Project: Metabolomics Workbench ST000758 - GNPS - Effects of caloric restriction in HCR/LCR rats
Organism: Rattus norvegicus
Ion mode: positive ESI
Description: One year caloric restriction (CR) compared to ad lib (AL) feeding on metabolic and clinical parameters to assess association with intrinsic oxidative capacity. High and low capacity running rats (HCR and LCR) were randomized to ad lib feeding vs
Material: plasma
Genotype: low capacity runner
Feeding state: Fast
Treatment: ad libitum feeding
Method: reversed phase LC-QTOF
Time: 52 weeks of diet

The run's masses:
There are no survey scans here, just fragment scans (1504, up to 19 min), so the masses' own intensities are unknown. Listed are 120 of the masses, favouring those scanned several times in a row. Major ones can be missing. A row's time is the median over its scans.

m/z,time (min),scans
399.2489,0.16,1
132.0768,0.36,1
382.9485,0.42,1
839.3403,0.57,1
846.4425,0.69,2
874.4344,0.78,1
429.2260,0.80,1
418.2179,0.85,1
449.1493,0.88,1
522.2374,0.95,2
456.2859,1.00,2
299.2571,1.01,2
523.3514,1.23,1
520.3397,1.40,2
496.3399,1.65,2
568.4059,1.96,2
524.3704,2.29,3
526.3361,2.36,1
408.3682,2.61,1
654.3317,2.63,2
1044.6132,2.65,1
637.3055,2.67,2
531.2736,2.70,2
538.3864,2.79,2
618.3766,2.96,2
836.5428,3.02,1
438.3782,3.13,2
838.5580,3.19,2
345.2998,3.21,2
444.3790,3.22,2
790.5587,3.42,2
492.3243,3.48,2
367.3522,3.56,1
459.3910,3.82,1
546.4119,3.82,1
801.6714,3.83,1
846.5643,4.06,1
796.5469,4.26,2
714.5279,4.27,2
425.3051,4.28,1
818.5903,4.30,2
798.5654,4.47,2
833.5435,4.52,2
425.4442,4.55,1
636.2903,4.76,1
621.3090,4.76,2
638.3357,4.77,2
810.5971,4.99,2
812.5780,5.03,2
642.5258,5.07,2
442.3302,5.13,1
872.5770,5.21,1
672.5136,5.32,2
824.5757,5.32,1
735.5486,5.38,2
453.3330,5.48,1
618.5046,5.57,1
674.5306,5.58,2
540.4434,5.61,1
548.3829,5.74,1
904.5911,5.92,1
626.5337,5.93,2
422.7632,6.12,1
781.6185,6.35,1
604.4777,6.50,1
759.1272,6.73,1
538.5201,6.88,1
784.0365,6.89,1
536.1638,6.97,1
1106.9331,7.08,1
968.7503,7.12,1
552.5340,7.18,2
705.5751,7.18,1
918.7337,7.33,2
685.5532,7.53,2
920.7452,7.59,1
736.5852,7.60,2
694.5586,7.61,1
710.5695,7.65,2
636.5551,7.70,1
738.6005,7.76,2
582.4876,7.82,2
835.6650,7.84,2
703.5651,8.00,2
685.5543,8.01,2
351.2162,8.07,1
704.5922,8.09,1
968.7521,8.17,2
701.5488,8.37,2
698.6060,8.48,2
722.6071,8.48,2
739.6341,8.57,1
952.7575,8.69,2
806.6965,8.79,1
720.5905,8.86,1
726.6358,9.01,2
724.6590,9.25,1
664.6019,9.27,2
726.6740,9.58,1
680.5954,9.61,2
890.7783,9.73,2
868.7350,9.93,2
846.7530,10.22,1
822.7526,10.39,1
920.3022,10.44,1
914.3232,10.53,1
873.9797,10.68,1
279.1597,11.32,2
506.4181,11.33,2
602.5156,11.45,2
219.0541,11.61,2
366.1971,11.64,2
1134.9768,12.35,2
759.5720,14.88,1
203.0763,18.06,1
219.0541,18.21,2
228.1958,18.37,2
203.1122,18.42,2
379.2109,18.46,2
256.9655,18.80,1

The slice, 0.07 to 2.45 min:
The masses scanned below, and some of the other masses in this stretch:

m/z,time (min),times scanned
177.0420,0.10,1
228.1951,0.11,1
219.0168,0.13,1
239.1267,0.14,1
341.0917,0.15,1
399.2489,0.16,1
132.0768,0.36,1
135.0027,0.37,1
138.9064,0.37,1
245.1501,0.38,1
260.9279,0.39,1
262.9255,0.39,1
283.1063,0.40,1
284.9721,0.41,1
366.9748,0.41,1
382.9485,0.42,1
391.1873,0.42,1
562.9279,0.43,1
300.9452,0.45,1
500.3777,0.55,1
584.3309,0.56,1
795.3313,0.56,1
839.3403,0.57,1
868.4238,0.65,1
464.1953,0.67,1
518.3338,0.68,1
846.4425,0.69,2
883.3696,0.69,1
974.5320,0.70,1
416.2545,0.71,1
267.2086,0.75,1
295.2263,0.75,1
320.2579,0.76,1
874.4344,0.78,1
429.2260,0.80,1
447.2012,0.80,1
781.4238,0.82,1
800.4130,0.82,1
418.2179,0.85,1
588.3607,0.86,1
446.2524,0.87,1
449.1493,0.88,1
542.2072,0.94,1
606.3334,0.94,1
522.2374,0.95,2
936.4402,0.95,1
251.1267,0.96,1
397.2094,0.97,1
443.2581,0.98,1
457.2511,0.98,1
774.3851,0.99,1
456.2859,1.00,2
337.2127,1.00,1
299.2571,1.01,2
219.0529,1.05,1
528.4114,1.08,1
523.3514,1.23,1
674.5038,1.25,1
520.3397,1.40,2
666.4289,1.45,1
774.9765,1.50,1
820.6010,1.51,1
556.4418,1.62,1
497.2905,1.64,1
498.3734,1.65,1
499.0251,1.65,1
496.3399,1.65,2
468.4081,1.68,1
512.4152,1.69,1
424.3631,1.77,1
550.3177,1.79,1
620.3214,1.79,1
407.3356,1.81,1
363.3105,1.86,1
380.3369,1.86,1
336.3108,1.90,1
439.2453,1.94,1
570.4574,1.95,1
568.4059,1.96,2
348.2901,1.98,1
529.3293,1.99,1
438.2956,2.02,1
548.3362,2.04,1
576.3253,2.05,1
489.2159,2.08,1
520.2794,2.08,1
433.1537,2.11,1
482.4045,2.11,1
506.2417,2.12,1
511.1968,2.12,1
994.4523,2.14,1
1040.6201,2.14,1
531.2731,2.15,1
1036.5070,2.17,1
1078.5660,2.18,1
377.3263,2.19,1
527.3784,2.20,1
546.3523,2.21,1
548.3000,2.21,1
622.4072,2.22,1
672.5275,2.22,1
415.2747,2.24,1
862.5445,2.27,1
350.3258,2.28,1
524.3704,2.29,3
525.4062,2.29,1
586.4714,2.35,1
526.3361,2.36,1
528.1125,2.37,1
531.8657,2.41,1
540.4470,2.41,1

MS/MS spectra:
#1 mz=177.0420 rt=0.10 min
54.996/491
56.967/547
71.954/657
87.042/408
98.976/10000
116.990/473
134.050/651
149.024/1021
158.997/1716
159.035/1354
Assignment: Reads as metal adduct ion.

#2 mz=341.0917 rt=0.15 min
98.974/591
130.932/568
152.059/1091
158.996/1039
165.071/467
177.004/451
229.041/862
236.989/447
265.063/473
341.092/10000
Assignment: Fragments with one fitting formula: 165.071 C13H9+.

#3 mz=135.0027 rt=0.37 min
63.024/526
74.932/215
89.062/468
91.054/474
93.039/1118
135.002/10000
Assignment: Not annotated.

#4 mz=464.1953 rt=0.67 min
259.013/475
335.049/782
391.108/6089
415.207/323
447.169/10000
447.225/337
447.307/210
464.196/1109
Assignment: Tentative formulas, best first: C25H30F3NO2P+, score 0.20.

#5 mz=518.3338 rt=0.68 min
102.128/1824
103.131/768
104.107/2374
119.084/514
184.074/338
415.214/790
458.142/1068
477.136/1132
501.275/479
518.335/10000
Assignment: Fragments with one fitting formula: 104.107 C5H14NO+, 102.128 C6H16N+. Possible markers: 104.107 (choline).

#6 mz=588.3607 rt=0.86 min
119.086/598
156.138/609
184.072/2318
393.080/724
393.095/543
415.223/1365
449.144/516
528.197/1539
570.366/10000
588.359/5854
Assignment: Fragments with one fitting formula: 119.086 C9H11+.

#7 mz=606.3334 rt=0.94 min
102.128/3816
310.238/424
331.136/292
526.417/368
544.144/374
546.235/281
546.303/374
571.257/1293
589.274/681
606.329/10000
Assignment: Fragments with one fitting formula: 102.128 C6H16N+.

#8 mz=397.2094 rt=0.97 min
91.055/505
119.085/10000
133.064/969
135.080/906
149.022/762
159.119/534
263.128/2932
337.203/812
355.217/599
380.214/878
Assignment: Fragments with one fitting formula: 119.085 C9H11+, 91.055 C7H7+.

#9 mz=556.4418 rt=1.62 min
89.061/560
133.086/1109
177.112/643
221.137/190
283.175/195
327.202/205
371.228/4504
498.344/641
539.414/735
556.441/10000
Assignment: [M+NH4]+ of C28H58O9; probably Octaethylene glycol monododecyl ether, CCCCCCCCCCCCOCCOCCOCCOCCOCCOCCOCCOCCO or a near isomer. Likely class: Organooxygen compounds.
Fragment ions:
  89.061 = C4H9O2+
  133.086 = C6H13O3+
  177.112 = C8H17O4+
  283.175 = C12H27O7+
  327.202 = C14H31O8+
  371.228 = C16H35O9+
  539.414 = C28H59O9+
  556.441 = precursor

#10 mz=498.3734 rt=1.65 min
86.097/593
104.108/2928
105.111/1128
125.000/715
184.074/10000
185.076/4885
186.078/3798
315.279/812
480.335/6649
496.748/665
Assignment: Fragments with one fitting formula: 104.108 C5H14NO+, 86.097 C5H12N+. Possible markers: 104.108 (choline).

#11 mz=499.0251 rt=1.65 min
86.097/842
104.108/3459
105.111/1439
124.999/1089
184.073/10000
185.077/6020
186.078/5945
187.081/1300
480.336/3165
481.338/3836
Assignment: Fragments with one fitting formula: 104.108 C5H14NO+, 86.097 C5H12N+. Possible markers: 104.108 (choline).

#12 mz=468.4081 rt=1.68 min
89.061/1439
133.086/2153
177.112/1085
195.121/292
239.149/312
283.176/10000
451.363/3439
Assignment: Fragments with one fitting formula: 133.086 C6H13O3+, 89.061 C4H9O2+. Possible markers: 133.086 (polyethylene glycol unit).

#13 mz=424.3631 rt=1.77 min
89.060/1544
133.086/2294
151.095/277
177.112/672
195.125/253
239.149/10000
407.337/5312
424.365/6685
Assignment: [M+NH4]+ of C22H46O6; probably Laureth-5, CCCCCCCCCCCCOCCOCCOCCOCCOCCO or a near isomer.
Fragment ions:
  239.149 = C10H23O6+
  407.337 = C22H47O6+
  424.365 = precursor

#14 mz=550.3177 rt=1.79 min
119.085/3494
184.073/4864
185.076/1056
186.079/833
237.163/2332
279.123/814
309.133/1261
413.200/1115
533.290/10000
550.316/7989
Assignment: Fragments with one fitting formula: 119.085 C9H11+.

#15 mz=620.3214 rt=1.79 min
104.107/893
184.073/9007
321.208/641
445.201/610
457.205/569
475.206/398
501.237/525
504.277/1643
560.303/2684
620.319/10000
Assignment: Losses from the precursor: C2H4O2 to 560.303. Fragments with one fitting formula: 104.107 C5H14NO+.

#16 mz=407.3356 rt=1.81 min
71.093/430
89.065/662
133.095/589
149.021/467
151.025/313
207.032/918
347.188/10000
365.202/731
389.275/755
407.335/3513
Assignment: Comes out with scan 13, and the two masses fit one molecule, C22H46O6, as [M+NH4]+ there and [M+H]+ here. The ion is then C22H47O6+.

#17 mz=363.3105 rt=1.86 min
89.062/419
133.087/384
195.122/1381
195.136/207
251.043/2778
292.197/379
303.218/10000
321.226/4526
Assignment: Best ion formula, uncertain: C20H43O5+. This scan alone may not settle the call. Much of the strong signal is not assigned to this ion.

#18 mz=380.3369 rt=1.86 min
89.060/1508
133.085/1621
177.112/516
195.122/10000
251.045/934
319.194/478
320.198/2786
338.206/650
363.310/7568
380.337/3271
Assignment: Ion formula C20H46NO5+; adduct and structure open. This scan alone may not settle the call.

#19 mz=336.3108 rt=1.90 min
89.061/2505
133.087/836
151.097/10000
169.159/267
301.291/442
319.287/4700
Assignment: [M+NH4]+ of C18H38O4; probably Triethylene Glycol Monododecyl Ether, CCCCCCCCCCCCOCCOCCOCCO or a near isomer.
Fragment ions:
  151.097 = C6H15O4+

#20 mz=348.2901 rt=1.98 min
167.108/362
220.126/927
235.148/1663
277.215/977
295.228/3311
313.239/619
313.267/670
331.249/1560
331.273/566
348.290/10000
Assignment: Best ion formula, uncertain: C22H38NO2+. This scan alone may not settle the call.

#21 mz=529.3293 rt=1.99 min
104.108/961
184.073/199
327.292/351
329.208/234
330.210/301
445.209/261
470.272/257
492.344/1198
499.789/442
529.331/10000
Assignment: Fragments with one fitting formula: 104.108 C5H14NO+. Possible markers: 104.108 (choline).

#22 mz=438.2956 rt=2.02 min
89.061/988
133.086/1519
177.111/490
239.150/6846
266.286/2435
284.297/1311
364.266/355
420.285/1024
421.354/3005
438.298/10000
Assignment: Ion formula C21H45NO6P+; adduct and structure open. This scan alone may not settle the call.

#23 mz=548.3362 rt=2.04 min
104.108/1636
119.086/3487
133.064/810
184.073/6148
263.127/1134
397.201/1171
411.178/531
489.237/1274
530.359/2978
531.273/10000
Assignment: Fragments with one fitting formula: 119.086 C9H11+, 104.108 C5H14NO+. Possible markers: 104.108 (choline).

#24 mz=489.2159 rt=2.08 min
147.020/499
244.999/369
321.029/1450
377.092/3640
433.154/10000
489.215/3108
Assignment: Best ion formula, uncertain: C23H39O7P2+. Another ion of the same compound would help confirm this.
Fragment ions:
  321.029 = C11H15O7P2+
  377.092 = C15H23O7P2+
  433.154 = C19H31O7P2+
  489.215 = precursor

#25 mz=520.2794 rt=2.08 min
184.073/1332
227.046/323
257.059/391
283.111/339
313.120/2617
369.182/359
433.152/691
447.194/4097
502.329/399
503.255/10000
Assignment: Losses from the precursor: NH3 to 503.255. Tentative formulas, best first: C30H38N3O5+, score 0.87. If C30H38N3O5+: fragment formulas: 503.255 C30H35N2O5+, 447.194 C26H27N2O5+, 313.120 C17H17N2O4+.

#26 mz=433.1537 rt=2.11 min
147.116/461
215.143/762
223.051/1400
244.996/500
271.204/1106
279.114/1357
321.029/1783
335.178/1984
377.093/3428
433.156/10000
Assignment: Losses from the precursor: C4H8 to 377.093, H3PO4 to 335.178.

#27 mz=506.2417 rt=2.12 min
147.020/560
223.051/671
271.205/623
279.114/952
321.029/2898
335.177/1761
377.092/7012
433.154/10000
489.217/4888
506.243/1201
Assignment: C23H42NO7P2+; most likely C23H38O7P2 as [M+NH4]+. No structure assigned.
Chance of each structure for C23H38O7P2 [M+NH4]+:
  CC(C)(C)c1cc(C(C)(C)C)c(OP2OCC3(CO2)COP(=O)(O)OC3)c(C(C)(C)C)c1 (in silico), p=0.18
  something else, p=0.82
Fragment ions:
  147.020 = C5H8O3P+
  223.051 = C4H17O6P2+
  279.114 = C15H20O3P+
  321.029 = C11H15O7P2+
  377.092 = C15H23O7P2+
  433.154 = C19H31O7P2+
  489.217 = C23H39O7P2+
  506.243 = precursor

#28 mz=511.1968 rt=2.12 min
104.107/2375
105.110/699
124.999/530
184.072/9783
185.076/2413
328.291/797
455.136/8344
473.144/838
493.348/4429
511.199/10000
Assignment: Comes out with scan 27, and together they fit one molecule, C23H38O7P2, as [M+NH4]+ there and [M+Na]+ here. From this scan alone: Losses from the precursor: C4H8 to 455.136. Fragments with one fitting formula: 104.107 C5H14NO+. Possible markers: 104.107 (choline).

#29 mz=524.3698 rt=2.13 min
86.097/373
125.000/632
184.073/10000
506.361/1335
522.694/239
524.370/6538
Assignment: [M+H]+ of LPC 18:0, C26H54NO7P; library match, given at the level the spectrum supports. Branching and the place of the chain on the backbone are not determined.
Fragment ions:
  86.097 = C5H12N+
  184.073 = C5H15NO4P+
  506.361 = C26H53NO6P+
  524.370 = precursor

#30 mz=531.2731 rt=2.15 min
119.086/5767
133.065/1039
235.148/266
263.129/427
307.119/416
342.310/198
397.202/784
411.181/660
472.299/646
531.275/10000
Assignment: Best ion formula, uncertain: C33H39O6+. Another ion of the same compound would help confirm this.
Fragment ions:
  119.086 = C9H11+
  133.065 = C9H9O+
  263.129 = C15H19O4+
  307.119 = C16H19O6+
  397.202 = C24H29O5+
  411.181 = C24H27O6+
  531.275 = precursor

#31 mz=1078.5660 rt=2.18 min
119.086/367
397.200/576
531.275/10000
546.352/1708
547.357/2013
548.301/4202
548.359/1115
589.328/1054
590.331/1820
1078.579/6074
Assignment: Best ion formula, uncertain: C66H80NO12+. Another ion of the same compound would help confirm this. Much of the strong signal is not assigned to this ion.

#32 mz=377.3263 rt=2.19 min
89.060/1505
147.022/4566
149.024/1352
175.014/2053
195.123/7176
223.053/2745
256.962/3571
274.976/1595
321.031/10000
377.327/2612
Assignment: Best ion formula, uncertain: C21H45O5+.

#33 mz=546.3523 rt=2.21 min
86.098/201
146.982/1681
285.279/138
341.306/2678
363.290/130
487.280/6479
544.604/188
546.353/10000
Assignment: Elutes with scan 29, and the two masses fit one molecule, C26H54NO7P, as [M+H]+ there and [M+Na]+ here. Likely the lipid LPC 18:0 (C26H54NO7P, [M+Na]+).
Fragment ions:
  146.982 = C2H5NaO4P+
  341.306 = C21H41O3+
  487.280 = C23H45NaO7P+
  546.353 = precursor

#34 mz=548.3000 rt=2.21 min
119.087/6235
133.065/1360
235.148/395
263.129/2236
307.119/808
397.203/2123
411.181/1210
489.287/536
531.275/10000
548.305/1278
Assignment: C33H42NO6+; most likely C33H38O6 as [M+NH4]+. No structure assigned.
Fragment ions:
  119.087 = C9H11+
  133.065 = C9H9O+
  263.129 = C15H19O4+
  307.119 = C16H19O6+
  397.203 = C24H29O5+
  411.181 = C24H27O6+
  531.275 = C33H39O6+
  548.305 = precursor

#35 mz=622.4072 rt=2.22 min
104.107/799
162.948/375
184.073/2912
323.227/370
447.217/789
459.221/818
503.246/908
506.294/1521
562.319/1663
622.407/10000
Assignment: Best ion formula, uncertain: C31H61NO9P+.

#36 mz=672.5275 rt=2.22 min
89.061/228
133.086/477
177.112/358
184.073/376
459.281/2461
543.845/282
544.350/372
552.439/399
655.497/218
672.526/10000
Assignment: Best ion formula, uncertain: C34H74NO11+. This scan alone may not settle the call.
Chance of each structure for C34H70O11 [M+NH4]+:
  CCCCCCCCCCCCCCOCCOCCOCCOCCOCCOCCOCCOCCOCCOCCO, p=0.16
  something else, p=0.84
Fragment ions:
  133.086 = C6H13O3+
  177.112 = C8H17O4+
  459.281 = C20H43O11+
  552.439 = C33H60O6+•
  672.526 = precursor

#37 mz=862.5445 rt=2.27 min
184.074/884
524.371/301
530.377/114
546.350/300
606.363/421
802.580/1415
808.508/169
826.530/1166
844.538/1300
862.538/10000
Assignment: Losses from the precursor: H2O to 844.538, 2 H2O to 826.530.

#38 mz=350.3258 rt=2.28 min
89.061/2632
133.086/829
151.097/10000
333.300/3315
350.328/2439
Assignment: Tentatively 2-[2-(2-tridecoxyethoxy)ethoxy]ethanol, CCCCCCCCCCCCCOCCOCCOCCO or a related isomer (C19H40O4, [M+NH4]+).
Fragment ions:
  151.097 = C6H15O4+
  333.300 = C19H41O4+
  350.328 = precursor

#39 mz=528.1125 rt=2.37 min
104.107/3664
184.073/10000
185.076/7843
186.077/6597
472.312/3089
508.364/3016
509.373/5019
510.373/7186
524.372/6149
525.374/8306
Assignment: Fragments with one fitting formula: 104.107 C5H14NO+. Possible markers: 104.107 (choline).

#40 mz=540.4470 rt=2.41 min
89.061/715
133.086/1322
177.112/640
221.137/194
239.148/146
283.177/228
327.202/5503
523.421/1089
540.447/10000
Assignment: C28H62NO8+; most likely C28H58O8 as [M+NH4]+. No structure assigned.
Chance of each structure for C28H58O8 [M+NH4]+:
  CCCCCCCCCCCCCCOCCOCCOCCOCCOCCOCCOCCO, p=0.26
  CCCCCCCCCCCCC(C)OCCOCCOCCOCCOCCOCCOCCO (in silico), p=0.06
  something else, p=0.68
Fragment ions:
  283.177 = C12H27O7+
  327.202 = C14H31O8+
  523.421 = C28H59O8+
  540.447 = precursor

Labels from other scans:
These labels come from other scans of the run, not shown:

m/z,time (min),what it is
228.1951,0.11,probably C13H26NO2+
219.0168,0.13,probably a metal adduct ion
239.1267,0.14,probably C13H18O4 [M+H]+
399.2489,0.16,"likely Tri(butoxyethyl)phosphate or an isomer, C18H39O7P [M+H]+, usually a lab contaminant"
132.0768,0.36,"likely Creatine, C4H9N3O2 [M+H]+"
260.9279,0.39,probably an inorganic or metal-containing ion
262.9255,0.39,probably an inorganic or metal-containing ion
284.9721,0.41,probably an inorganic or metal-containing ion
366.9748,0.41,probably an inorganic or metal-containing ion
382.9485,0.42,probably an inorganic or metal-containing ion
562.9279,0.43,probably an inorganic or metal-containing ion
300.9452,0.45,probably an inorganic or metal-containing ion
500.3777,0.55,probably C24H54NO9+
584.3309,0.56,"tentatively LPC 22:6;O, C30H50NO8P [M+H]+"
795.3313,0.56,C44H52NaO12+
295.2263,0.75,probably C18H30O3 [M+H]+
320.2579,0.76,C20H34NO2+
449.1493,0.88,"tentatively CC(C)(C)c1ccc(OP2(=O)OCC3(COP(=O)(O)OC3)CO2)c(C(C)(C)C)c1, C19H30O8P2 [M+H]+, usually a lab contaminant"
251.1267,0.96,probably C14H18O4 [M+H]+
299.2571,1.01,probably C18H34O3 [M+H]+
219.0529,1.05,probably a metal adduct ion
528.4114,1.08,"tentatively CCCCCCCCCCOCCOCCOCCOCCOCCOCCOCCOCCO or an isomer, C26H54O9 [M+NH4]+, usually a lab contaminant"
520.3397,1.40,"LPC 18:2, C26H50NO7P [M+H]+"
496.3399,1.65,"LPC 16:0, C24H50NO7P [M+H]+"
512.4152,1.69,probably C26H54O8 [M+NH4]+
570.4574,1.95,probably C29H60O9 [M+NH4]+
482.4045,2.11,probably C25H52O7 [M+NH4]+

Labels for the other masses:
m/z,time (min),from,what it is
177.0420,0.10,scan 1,probably a metal adduct ion
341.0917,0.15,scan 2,unassigned
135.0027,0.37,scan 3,unassigned
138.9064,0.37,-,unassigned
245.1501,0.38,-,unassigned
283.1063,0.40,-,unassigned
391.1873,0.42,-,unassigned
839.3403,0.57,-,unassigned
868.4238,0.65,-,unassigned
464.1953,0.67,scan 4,unassigned
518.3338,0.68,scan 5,unassigned
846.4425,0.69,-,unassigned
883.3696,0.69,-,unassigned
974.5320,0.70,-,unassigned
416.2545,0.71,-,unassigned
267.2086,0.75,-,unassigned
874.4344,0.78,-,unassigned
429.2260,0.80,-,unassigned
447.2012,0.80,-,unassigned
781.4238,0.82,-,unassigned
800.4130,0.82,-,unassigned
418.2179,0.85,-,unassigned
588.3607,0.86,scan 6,unassigned
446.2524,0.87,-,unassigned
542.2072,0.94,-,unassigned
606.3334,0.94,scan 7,unassigned
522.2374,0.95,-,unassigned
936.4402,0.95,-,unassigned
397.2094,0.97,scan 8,unassigned
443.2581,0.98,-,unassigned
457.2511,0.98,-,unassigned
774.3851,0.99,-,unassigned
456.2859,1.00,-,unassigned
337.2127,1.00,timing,probably [M+K]+ of the molecule that gives 299.2571 (C18H34O3)
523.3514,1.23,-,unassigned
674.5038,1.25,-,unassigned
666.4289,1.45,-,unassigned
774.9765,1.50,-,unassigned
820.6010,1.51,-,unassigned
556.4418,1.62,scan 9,"likely Octaethylene glycol monododecyl ether or an isomer, C28H58O9 [M+NH4]+, usually a lab contaminant"
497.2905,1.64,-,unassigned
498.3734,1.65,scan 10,unassigned
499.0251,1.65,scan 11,unassigned
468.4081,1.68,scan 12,unassigned
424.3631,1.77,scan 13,"likely Laureth-5 or an isomer, C22H46O6 [M+NH4]+, usually a lab contaminant"
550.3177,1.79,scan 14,unassigned
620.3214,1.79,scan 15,unassigned
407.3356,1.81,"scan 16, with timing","probably [M+H]+ of the molecule that gives 424.3631 (likely Laureth-5 or an isomer), usually a lab contaminant"
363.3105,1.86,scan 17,tentatively C20H43O5+ (the spectrum may be mixed)
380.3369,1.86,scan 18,probably C20H46NO5+
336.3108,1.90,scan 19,"likely Triethylene Glycol Monododecyl Ether or an isomer, C18H38O4 [M+NH4]+, usually a lab contaminant"
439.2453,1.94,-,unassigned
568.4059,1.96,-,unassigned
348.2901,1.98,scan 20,tentatively C22H38NO2+
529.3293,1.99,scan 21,unassigned
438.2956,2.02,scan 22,probably C21H45NO6P+
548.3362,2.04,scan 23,unassigned
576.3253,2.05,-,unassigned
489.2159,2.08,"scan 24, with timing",probably [M+H]+ of the molecule that gives 506.2417 (C23H38O7P2)
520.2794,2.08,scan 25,unassigned
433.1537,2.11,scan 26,unassigned
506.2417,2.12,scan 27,probably C23H38O7P2 [M+NH4]+
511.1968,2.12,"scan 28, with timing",probably [M+Na]+ of the molecule that gives 506.2417 (C23H38O7P2)
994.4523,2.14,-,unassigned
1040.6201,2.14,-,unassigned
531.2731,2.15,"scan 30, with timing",probably [M+H]+ of the molecule that gives 548.3000 (C33H38O6)
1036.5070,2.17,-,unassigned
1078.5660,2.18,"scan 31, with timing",probably [2M+NH4]+ of the molecule that gives 548.3000 (C33H38O6)
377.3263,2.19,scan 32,tentatively C21H45O5+
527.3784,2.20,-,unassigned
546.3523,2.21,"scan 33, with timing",probably [M+Na]+ of the molecule that gives 524.3704 (putatively LPC 18:0)
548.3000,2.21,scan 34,probably C33H38O6 [M+NH4]+
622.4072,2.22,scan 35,tentatively C31H61NO9P+
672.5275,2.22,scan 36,tentatively C34H74NO11+
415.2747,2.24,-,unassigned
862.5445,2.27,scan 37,unassigned
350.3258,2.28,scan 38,"tentatively 2-[2-(2-tridecoxyethoxy)ethoxy]ethanol or an isomer, C19H40O4 [M+NH4]+, usually a lab contaminant"
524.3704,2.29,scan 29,"putatively LPC 18:0, C26H54NO7P [M+H]+"
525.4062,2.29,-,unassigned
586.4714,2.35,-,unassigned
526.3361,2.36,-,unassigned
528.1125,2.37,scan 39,unassigned
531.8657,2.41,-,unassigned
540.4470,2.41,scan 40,probably C28H58O8 [M+NH4]+

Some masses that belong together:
- At 1.01 min, 2 masses probably come from one molecule, C18H34O3: 299.2571 [M+H]+ and 337.2127 [M+K]+.
- At 1.77 min, 2 masses probably come from one molecule, likely Laureth-5 or an isomer (C22H46O6), usually a lab contaminant: 424.3631 [M+NH4]+ and 407.3356 [M+H]+.
- At 2.12 min, 3 masses probably come from one molecule, C23H38O7P2: 506.2417 [M+NH4]+, 489.2159 [M+H]+ and 511.1968 [M+Na]+.
- At 2.21 min, 3 masses probably come from one molecule, C33H38O6: 548.3000 [M+NH4]+, 531.2731 [M+H]+ and 1078.5660 [2M+NH4]+.
- At 2.29 min, 2 masses probably come from one molecule, putatively LPC 18:0 (C26H54NO7P): 524.3704 [M+H]+ and 546.3523 [M+Na]+.